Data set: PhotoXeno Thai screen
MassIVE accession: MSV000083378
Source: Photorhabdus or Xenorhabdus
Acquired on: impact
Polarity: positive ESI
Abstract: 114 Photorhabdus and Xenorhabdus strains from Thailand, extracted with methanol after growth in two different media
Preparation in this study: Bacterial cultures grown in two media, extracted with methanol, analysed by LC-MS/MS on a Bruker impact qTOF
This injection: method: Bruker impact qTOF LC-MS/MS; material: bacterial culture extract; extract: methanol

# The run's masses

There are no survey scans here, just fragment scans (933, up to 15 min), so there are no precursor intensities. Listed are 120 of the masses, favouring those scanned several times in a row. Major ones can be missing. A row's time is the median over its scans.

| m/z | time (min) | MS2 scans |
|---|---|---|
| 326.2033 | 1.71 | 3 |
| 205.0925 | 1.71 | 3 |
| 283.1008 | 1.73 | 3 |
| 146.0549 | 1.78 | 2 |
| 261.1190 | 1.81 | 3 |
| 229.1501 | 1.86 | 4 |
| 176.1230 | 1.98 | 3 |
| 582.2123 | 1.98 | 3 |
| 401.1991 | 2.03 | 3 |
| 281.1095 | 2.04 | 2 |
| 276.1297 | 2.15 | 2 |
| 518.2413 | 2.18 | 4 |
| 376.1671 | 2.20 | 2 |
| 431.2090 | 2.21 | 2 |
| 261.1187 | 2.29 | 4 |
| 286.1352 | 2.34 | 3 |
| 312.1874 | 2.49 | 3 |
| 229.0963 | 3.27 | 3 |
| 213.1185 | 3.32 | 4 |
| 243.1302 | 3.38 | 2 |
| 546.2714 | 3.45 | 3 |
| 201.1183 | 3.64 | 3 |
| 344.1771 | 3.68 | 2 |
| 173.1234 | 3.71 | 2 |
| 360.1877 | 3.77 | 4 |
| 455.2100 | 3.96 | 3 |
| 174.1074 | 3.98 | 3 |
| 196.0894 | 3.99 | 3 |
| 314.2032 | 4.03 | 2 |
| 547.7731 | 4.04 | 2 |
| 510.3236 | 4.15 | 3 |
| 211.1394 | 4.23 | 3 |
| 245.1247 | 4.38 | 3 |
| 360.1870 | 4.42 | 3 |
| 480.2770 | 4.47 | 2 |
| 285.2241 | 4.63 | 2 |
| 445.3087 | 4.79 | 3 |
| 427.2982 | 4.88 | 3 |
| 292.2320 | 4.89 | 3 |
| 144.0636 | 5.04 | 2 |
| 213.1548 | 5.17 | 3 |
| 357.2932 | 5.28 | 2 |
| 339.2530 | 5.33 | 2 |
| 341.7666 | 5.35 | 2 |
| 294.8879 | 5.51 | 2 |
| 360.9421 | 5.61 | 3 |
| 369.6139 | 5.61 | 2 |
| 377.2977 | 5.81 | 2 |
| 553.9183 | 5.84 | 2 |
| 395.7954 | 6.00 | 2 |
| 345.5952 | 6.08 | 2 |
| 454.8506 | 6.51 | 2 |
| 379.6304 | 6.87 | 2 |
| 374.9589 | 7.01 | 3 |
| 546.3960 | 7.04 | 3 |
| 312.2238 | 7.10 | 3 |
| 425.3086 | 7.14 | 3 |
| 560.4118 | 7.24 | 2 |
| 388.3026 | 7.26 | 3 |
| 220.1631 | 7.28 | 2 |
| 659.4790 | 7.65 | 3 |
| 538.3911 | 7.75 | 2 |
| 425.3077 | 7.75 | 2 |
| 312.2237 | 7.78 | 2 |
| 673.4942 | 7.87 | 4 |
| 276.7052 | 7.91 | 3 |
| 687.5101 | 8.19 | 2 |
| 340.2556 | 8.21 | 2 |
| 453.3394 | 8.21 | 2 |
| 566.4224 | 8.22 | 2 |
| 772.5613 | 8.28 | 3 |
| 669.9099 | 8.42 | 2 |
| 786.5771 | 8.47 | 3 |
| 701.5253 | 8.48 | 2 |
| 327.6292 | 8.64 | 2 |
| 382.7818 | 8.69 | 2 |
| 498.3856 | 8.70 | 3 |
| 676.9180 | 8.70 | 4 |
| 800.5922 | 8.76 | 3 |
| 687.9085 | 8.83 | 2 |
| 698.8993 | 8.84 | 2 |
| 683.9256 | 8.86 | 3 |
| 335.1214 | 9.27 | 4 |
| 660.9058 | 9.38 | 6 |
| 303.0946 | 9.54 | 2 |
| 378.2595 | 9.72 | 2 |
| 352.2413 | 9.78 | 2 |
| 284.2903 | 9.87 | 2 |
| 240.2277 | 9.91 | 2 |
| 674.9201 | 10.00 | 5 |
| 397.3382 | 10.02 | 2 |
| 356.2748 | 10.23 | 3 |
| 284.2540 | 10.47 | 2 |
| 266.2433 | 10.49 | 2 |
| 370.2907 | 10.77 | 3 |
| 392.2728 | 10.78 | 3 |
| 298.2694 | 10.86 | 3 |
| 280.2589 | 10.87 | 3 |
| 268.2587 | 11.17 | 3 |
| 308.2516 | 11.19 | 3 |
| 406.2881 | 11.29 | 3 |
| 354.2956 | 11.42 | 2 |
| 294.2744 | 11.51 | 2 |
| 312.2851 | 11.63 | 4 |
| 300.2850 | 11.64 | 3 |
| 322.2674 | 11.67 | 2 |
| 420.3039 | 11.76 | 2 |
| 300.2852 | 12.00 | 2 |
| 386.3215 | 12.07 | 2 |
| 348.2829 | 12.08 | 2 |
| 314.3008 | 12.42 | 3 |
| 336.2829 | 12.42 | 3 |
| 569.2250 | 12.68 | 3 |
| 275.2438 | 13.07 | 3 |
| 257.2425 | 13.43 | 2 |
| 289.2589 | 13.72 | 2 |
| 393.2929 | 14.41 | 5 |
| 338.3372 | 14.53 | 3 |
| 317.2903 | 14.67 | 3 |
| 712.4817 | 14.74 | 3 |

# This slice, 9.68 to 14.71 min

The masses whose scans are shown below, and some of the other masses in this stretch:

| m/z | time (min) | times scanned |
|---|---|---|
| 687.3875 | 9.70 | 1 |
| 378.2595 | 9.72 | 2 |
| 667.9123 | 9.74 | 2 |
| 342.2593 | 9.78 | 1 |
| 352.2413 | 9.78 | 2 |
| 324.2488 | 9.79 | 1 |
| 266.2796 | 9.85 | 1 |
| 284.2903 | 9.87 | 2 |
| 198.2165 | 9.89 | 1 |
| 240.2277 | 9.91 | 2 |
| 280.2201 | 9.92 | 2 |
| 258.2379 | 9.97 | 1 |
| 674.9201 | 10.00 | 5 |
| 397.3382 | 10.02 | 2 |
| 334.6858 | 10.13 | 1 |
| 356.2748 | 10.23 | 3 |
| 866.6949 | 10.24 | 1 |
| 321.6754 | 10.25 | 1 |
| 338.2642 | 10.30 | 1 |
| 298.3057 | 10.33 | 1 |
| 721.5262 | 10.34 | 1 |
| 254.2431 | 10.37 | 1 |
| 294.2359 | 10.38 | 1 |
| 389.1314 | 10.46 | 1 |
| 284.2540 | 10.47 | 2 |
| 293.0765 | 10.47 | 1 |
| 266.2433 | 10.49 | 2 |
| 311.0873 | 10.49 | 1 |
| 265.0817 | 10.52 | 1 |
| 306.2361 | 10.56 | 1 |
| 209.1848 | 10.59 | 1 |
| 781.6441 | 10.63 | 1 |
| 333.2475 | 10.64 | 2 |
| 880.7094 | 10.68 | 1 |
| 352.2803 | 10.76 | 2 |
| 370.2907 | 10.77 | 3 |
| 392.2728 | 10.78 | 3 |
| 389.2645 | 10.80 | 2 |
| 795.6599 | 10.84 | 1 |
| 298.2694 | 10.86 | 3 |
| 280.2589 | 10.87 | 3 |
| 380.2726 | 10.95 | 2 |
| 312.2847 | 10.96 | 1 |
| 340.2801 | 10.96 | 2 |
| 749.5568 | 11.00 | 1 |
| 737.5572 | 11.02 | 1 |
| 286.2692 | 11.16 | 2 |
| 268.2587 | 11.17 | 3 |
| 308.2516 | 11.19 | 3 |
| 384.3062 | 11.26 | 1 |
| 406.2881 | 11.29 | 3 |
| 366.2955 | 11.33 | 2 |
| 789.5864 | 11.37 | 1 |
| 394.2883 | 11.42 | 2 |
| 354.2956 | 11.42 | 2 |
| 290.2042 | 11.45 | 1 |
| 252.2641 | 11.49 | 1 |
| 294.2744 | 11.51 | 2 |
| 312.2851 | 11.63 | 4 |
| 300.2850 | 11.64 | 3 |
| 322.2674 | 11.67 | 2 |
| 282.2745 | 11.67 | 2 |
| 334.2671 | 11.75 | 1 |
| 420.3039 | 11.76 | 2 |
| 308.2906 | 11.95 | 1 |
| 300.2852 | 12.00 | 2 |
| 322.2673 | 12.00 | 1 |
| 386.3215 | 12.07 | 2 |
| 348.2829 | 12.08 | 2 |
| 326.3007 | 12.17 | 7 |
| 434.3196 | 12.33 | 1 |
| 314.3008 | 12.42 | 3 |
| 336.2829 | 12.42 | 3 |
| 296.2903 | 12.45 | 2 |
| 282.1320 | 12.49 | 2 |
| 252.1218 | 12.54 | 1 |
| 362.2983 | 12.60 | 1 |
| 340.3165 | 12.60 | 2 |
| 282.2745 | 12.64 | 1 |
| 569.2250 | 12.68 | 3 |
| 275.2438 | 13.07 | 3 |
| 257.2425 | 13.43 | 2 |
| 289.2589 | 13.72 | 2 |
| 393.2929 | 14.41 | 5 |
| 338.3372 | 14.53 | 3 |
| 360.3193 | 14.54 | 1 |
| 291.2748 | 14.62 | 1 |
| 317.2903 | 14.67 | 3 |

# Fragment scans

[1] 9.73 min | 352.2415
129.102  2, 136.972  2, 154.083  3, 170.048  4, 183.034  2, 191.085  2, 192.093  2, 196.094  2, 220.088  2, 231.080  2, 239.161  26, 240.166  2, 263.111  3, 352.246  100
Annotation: C18H35NNaO4+; most likely C18H35NO4 as [M+Na]+. No structure assigned. Class: Carboxylic acids and derivatives. Another ion of the same compound would help confirm this.
Peaks: 352.246 precursor; 196.094 C8H15NNaO3+; 154.083 C6H13NNaO2+

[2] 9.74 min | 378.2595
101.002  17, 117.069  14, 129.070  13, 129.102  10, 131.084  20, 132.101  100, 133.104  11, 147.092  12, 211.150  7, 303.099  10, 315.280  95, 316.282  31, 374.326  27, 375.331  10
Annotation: Ion formula C22H36NO4+; adduct and structure open. A better scan would help confirm this. Some main peaks are unassigned, so the spectrum may be mixed.

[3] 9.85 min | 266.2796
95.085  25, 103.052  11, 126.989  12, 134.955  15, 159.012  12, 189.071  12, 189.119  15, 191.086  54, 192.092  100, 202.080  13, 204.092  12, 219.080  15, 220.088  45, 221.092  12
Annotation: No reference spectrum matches. No confident formula.

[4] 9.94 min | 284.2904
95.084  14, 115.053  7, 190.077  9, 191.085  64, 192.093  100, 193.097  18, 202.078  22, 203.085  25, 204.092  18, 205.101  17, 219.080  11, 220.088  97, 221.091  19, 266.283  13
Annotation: Tentative composition C18H38NO+. A better scan would help confirm this. Some main peaks are unassigned, so the spectrum may be mixed.

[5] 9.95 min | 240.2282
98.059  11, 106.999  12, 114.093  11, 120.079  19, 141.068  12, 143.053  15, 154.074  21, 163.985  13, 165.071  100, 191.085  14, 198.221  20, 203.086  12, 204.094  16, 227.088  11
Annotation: Tentative composition C15H30NO+. A better scan would help confirm this. Some main peaks are unassigned, so the spectrum may be mixed.

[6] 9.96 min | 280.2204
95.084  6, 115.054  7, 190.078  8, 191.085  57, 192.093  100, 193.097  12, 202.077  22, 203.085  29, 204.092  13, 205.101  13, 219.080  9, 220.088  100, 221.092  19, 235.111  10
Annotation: Tentative composition C15H31NNaO2+. Another ion of the same compound would help confirm this. Some main peaks are unassigned, so the spectrum may be mixed.

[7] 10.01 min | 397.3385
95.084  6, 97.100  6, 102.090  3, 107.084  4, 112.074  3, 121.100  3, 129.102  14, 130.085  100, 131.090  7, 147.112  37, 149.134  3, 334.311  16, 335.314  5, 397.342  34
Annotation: Tentatively the lipid FA 17:1 amide of lysine (C23H44N2O3, [M+H]+).
Peaks: 397.342 precursor; 334.311 C22H40NO+ (CH5NO2 lost); 147.112 C6H15N2O2+; 130.085 C6H12NO2+; 97.100 C7H13+; 95.084 C7H11+

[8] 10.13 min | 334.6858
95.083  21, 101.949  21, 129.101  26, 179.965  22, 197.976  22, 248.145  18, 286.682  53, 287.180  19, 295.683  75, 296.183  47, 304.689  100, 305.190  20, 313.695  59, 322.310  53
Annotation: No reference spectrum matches. No confident formula. Neutral losses: CH4S to 286.682.

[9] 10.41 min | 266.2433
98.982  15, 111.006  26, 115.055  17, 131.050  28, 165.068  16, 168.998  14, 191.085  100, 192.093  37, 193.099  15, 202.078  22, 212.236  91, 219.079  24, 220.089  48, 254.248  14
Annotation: Tentative composition C17H32NO+. A better scan would help confirm this. Some main peaks are unassigned, so the spectrum may be mixed.

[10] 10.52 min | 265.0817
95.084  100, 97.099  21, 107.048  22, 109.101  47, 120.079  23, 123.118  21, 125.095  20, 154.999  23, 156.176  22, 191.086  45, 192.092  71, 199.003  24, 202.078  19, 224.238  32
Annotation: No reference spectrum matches. No confident formula. Low-mass fragments fit 123.118 C9H15+, 109.101 C8H13+, 97.099 C7H13+.

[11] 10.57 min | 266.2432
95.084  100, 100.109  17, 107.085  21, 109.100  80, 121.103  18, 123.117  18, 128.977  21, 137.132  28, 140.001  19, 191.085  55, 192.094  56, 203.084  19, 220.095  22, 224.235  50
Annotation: Ion formula C17H32NO+; adduct and structure open. A better scan would help confirm this. Some main peaks are unassigned, so the spectrum may be mixed.

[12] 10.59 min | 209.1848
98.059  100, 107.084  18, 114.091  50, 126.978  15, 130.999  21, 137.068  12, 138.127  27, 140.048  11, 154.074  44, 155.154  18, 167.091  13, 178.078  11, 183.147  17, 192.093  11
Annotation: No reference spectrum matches. No confident formula. Neutral losses: 3 H2O to 155.154.

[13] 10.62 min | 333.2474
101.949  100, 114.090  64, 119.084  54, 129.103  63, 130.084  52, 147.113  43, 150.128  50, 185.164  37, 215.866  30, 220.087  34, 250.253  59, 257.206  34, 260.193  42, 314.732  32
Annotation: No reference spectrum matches. No confident formula.

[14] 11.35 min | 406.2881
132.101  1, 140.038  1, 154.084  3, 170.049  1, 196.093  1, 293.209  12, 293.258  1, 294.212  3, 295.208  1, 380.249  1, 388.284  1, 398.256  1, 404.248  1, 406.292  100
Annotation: C22H41NNaO4+; most likely C22H41NO4 as [M+Na]+. No structure assigned. Another ion of the same compound would help confirm this.
Peaks: 406.292 precursor; 388.284 C22H39NNaO3+ (H2O lost); 196.093 C8H15NNaO3+; 132.101 C6H14NO2+

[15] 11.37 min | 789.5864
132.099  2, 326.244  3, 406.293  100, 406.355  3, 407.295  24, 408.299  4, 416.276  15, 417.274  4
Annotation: Elutes with scan 14, and the two masses fit one molecule, C22H41NO4, as [M+Na]+ there and [2M+Na]+ here. So this ion is probably C44H82N2NaO8+.

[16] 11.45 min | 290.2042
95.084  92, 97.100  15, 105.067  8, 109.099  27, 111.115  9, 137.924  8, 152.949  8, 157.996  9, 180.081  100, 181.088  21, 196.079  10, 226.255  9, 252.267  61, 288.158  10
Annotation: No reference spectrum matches. No confident formula. Low-mass fragments fit 111.115 C8H15+, 97.100 C7H13+.

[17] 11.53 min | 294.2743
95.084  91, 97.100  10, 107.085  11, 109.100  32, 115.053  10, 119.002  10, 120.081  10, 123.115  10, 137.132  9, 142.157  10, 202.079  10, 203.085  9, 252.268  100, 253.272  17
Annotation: Tentative composition C19H36NO+. Another ion of the same compound would help confirm this.
Peaks: 252.268 C17H34N+ (C2H2O lost); 142.157 C9H20N+; 137.132 C10H17+; 123.115 C9H15+; 120.081 C8H10N+; 109.100 C8H13+; 107.085 C8H11+; 97.100 C7H13+; 95.084 C7H11+

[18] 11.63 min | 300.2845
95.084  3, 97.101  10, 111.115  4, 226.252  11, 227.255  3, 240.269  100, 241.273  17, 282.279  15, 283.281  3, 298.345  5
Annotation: Tentative composition C18H38NO2+. A better scan would help confirm this.
Peaks: 282.279 C18H36NO+ (H2O lost); 240.269 C16H34N+ (C2H4O2 lost); 226.252 C15H32N+ (C3H6O2 lost); 111.115 C8H15+; 97.101 C7H13+

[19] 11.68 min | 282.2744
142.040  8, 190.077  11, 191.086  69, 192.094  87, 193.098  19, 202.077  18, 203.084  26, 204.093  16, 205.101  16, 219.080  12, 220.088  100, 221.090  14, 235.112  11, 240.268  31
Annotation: Tentative composition C18H36NO+. A better scan would help confirm this. Some main peaks are unassigned, so the spectrum may be mixed.

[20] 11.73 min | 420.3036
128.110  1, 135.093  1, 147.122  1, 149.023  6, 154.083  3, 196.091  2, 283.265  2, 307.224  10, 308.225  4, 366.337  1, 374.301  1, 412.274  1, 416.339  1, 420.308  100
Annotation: Tentative composition C23H43NNaO4+. Another ion of the same compound would help confirm this.

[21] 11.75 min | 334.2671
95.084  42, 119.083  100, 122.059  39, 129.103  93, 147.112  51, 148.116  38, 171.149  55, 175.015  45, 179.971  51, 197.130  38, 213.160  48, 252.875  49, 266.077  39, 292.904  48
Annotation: Tentative composition C19H37NNaO2+. Another ion of the same compound would help confirm this. Some main peaks are unassigned, so the spectrum may be mixed.

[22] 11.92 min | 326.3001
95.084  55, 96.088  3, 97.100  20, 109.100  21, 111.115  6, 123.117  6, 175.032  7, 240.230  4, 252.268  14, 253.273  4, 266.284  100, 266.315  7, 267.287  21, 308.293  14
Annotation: Tentative composition C20H40NO2+.
Peaks: 308.293 C20H38NO+ (H2O lost); 266.284 C18H36N+ (C2H4O2 lost); 252.268 C17H34N+ (C3H6O2 lost); 123.117 C9H15+; 111.115 C8H15+; 109.100 C8H13+; 97.100 C7H13+; 95.084 C7H11+

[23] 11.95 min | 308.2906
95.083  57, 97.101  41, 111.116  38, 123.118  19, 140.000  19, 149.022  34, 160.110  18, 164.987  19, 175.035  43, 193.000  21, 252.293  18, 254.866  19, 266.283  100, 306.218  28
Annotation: Ion formula C20H38NO+; adduct and structure open. A better scan would help confirm this. Some main peaks are unassigned, so the spectrum may be mixed.

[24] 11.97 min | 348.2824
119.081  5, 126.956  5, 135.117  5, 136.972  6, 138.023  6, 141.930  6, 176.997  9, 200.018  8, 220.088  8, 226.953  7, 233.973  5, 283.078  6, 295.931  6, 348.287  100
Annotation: Tentative composition C20H39NNaO2+. Another ion of the same compound would help confirm this.

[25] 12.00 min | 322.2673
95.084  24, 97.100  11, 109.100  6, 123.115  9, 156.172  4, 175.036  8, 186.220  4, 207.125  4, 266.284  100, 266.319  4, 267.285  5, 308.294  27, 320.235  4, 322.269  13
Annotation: Tentative composition C18H37NNaO2+. Another ion of the same compound would help confirm this.
Peaks: 322.269 precursor; 156.172 C10H22N+; 109.100 C8H13+; 97.100 C7H13+

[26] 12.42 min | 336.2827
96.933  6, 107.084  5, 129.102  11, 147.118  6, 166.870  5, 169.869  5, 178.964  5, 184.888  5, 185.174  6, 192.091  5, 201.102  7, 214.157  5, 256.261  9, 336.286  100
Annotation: Ion formula C19H39NNaO2+; adduct and structure open. Another ion of the same compound would help confirm this.

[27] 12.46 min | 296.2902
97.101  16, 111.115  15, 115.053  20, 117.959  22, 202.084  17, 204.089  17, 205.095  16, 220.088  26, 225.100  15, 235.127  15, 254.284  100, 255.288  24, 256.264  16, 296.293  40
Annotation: Tentative composition C19H38NO+. Another ion of the same compound would help confirm this. Some main peaks are unassigned, so the spectrum may be mixed.

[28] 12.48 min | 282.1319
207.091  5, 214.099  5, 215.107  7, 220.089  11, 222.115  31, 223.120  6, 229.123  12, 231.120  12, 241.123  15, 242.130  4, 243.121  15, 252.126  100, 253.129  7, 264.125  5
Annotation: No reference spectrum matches. No confident formula.

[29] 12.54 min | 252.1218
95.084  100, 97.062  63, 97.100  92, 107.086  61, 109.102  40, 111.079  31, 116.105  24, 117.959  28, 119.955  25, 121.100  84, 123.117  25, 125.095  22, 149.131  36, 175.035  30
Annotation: Tentative composition C13H18NO4+.
Peaks: 149.131 C11H17+; 125.095 C8H13O+; 123.117 C9H15+; 121.100 C9H13+; 116.105 C6H14NO+; 111.079 C7H11O+; 109.102 C8H13+; 107.086 C8H11+; 97.100 C7H13+; 95.084 C7H11+

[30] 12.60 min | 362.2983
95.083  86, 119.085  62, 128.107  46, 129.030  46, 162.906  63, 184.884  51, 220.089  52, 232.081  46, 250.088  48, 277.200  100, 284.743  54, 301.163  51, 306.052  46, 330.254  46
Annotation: Ion formula C21H41NNaO2+; adduct and structure open. Another ion of the same compound would help confirm this.

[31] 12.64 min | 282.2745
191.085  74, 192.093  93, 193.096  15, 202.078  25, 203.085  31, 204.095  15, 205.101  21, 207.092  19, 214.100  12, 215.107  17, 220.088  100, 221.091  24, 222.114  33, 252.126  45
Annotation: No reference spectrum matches. No confident formula.

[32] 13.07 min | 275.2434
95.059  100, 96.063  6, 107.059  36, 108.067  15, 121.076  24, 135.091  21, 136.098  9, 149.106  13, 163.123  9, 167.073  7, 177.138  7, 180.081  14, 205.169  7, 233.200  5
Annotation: Tentative composition C18H31N2+. A better scan would help confirm this.
Peaks: 233.200 C15H25N2+ (C3H6 lost); 205.169 C13H21N2+ (C5H10 lost); 177.138 C11H17N2+ (C7H14 lost); 163.123 C10H15N2+; 149.106 C9H13N2+; 135.091 C8H11N2+; 121.076 C7H9N2+; 107.059 C6H7N2+; 95.059 C5H7N2+

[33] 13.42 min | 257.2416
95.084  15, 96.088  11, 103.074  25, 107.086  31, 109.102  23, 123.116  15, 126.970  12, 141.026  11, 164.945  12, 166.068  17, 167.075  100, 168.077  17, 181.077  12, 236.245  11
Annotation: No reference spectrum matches. No confident formula.

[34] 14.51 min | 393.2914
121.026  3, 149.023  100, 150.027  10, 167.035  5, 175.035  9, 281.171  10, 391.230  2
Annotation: C22H42NaO4+; most likely C22H42O4 as [M+Na]+. No structure assigned.

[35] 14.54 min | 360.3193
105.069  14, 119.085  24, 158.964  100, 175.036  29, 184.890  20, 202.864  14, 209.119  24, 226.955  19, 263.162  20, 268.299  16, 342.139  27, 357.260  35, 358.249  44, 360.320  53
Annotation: Ion formula C22H43NNaO+; adduct and structure open. Another ion of the same compound would help confirm this. Some main peaks are unassigned, so the spectrum may be mixed.

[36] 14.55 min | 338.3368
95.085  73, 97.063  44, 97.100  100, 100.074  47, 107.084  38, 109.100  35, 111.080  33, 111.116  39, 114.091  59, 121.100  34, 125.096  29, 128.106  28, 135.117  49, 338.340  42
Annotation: Tentatively the lipid FA 22:1 amide (C22H43NO, [M+H]+).
Peaks: 338.340 precursor; 135.117 C10H15+; 128.106 C7H14NO+; 125.096 C8H13O+; 121.100 C9H13+; 114.091 C6H12NO+; 111.116 C8H15+; 111.080 C7H11O+; 109.100 C8H13+; 107.084 C8H11+; 100.074 C5H10NO+; 97.100 C7H13+; 97.063 C6H9O+; 95.085 C7H11+

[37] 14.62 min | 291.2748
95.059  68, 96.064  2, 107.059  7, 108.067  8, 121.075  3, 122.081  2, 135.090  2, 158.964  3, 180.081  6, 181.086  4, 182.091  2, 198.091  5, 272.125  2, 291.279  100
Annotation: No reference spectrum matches. Candidate ion formulas, none certain: C19H35N2+ 0.11.

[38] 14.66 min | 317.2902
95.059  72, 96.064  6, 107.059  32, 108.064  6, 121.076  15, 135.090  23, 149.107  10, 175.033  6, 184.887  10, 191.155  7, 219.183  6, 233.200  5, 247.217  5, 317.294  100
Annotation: Tentative composition C21H37N2+.
Peaks: 317.294 precursor; 247.217 C16H27N2+ (C5H10 lost); 233.200 C15H25N2+ (C6H12 lost); 219.183 C14H23N2+ (C7H14 lost); 191.155 C12H19N2+; 149.107 C9H13N2+; 135.090 C8H11N2+; 121.076 C7H9N2+; 107.059 C6H7N2+; 95.059 C5H7N2+

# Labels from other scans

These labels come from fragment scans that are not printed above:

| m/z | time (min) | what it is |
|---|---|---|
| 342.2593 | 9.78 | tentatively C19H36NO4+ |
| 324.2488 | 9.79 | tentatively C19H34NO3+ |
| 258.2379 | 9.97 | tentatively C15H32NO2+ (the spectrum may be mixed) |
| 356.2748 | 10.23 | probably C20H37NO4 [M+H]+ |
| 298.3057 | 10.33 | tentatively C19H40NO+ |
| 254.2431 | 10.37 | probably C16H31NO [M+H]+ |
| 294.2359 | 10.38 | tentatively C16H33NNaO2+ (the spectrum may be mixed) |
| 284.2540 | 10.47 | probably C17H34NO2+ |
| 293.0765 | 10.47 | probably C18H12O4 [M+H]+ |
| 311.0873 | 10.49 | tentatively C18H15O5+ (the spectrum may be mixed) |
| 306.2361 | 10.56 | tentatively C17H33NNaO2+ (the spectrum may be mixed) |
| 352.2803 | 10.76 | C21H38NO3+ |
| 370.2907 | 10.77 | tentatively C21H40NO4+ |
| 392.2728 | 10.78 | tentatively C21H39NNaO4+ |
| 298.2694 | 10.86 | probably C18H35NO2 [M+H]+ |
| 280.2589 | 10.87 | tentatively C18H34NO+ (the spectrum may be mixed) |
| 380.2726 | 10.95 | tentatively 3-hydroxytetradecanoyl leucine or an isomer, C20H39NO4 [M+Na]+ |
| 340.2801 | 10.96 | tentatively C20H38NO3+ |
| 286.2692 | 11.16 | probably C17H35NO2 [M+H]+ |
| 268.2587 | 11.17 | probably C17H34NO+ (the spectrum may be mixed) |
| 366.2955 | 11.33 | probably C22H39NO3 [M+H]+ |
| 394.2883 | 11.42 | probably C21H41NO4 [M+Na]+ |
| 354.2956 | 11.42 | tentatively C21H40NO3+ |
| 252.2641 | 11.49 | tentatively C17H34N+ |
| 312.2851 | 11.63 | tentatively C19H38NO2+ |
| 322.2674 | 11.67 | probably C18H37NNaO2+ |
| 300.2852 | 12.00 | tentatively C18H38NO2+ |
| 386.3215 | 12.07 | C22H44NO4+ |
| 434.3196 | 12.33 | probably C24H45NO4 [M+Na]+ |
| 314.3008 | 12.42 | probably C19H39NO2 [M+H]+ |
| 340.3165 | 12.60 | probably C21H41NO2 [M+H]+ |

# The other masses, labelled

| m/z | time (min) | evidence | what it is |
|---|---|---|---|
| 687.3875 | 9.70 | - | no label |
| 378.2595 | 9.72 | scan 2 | probably C22H36NO4+ (the spectrum may be mixed) |
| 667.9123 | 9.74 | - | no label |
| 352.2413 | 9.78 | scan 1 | probably C18H35NO4 [M+Na]+ |
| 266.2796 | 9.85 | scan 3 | no label |
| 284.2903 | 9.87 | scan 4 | tentatively C18H38NO+ (the spectrum may be mixed) |
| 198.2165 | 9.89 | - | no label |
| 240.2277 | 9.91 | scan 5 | tentatively C15H30NO+ (the spectrum may be mixed) |
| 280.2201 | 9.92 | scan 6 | tentatively C15H31NNaO2+ (the spectrum may be mixed) |
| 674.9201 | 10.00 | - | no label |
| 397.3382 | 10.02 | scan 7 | tentatively FA 17:1 amide of lysine, C23H44N2O3 [M+H]+ |
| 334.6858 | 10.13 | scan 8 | no label |
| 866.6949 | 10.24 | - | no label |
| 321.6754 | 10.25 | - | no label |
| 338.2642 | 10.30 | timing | probably [M+H-H2O]+ of the molecule that gives 356.2748 (C20H37NO4) |
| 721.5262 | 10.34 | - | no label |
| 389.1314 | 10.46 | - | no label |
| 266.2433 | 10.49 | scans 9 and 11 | tentatively C17H32NO+ (the spectrum may be mixed) |
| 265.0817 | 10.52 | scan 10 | no label |
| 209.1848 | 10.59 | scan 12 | no label |
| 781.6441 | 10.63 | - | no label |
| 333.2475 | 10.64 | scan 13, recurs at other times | no label (perhaps background, or a peak's tail) |
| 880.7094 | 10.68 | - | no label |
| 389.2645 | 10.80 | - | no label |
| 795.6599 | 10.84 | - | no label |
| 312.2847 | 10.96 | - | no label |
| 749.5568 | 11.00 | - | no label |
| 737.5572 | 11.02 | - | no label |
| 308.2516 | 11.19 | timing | probably [M+Na]+ of the molecule that gives 286.2692 (C17H35NO2) |
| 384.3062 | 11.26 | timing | probably [M+H]+ of the molecule that gives 406.2881 (C22H41NO4) |
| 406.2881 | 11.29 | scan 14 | probably C22H41NO4 [M+Na]+ |
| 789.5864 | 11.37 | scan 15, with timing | probably [2M+Na]+ of the molecule that gives 406.2881 (C22H41NO4) |
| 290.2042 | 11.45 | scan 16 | no label |
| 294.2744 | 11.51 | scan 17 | tentatively C19H36NO+ |
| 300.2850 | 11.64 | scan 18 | tentatively C18H38NO2+ |
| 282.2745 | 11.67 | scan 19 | tentatively C18H36NO+ (the spectrum may be mixed) |
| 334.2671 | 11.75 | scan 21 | tentatively C19H37NNaO2+ (the spectrum may be mixed) |
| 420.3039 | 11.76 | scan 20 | tentatively C23H43NNaO4+ |
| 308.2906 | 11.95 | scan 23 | probably C20H38NO+ (the spectrum may be mixed) |
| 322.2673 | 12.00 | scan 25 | tentatively C18H37NNaO2+ |
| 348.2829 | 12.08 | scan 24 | tentatively C20H39NNaO2+ |
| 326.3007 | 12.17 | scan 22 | tentatively C20H40NO2+ |
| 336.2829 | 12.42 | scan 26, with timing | probably [M+Na]+ of the molecule that gives 314.3008 (C19H39NO2) |
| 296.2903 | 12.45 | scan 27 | tentatively C19H38NO+ (the spectrum may be mixed) |
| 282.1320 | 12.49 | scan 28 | no label |
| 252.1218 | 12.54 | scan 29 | tentatively C13H18NO4+ |
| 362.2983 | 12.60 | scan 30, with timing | probably [M+Na]+ of the molecule that gives 340.3165 (C21H41NO2) |
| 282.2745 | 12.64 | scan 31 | no label |
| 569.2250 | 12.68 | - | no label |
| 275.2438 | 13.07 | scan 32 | tentatively C18H31N2+ |
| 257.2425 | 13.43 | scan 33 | no label |
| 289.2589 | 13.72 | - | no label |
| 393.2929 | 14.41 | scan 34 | probably C22H42O4 [M+Na]+ |
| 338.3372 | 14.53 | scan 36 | tentatively FA 22:1 amide, C22H43NO [M+H]+, usually a lab contaminant |
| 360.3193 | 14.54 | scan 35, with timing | probably [M+Na]+ of the molecule that gives 338.3372 (tentatively FA 22:1 amide), usually a lab contaminant |
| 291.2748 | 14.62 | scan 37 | no label |
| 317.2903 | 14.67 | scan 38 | tentatively C21H37N2+ |

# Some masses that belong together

- At 10.23 min, 2 masses probably come from one molecule, C20H37NO4: 356.2748 [M+H]+ and 338.2642 [M+H-H2O]+.
- At 11.16 min, 2 masses probably come from one molecule, C17H35NO2: 286.2692 [M+H]+ and 308.2516 [M+Na]+.
- At 11.29 min, 3 masses probably come from one molecule, C22H41NO4: 406.2881 [M+Na]+, 384.3062 [M+H]+ and 789.5864 [2M+Na]+.
- At 12.42 min, 2 masses probably come from one molecule, C19H39NO2: 314.3008 [M+H]+ and 336.2829 [M+Na]+.
- At 12.60 min, 2 masses probably come from one molecule, C21H41NO2: 340.3165 [M+H]+ and 362.2983 [M+Na]+.
- At 14.53 min, 2 masses probably come from one molecule, tentatively FA 22:1 amide (C22H43NO), usually a lab contaminant: 338.3372 [M+H]+ and 360.3193 [M+Na]+.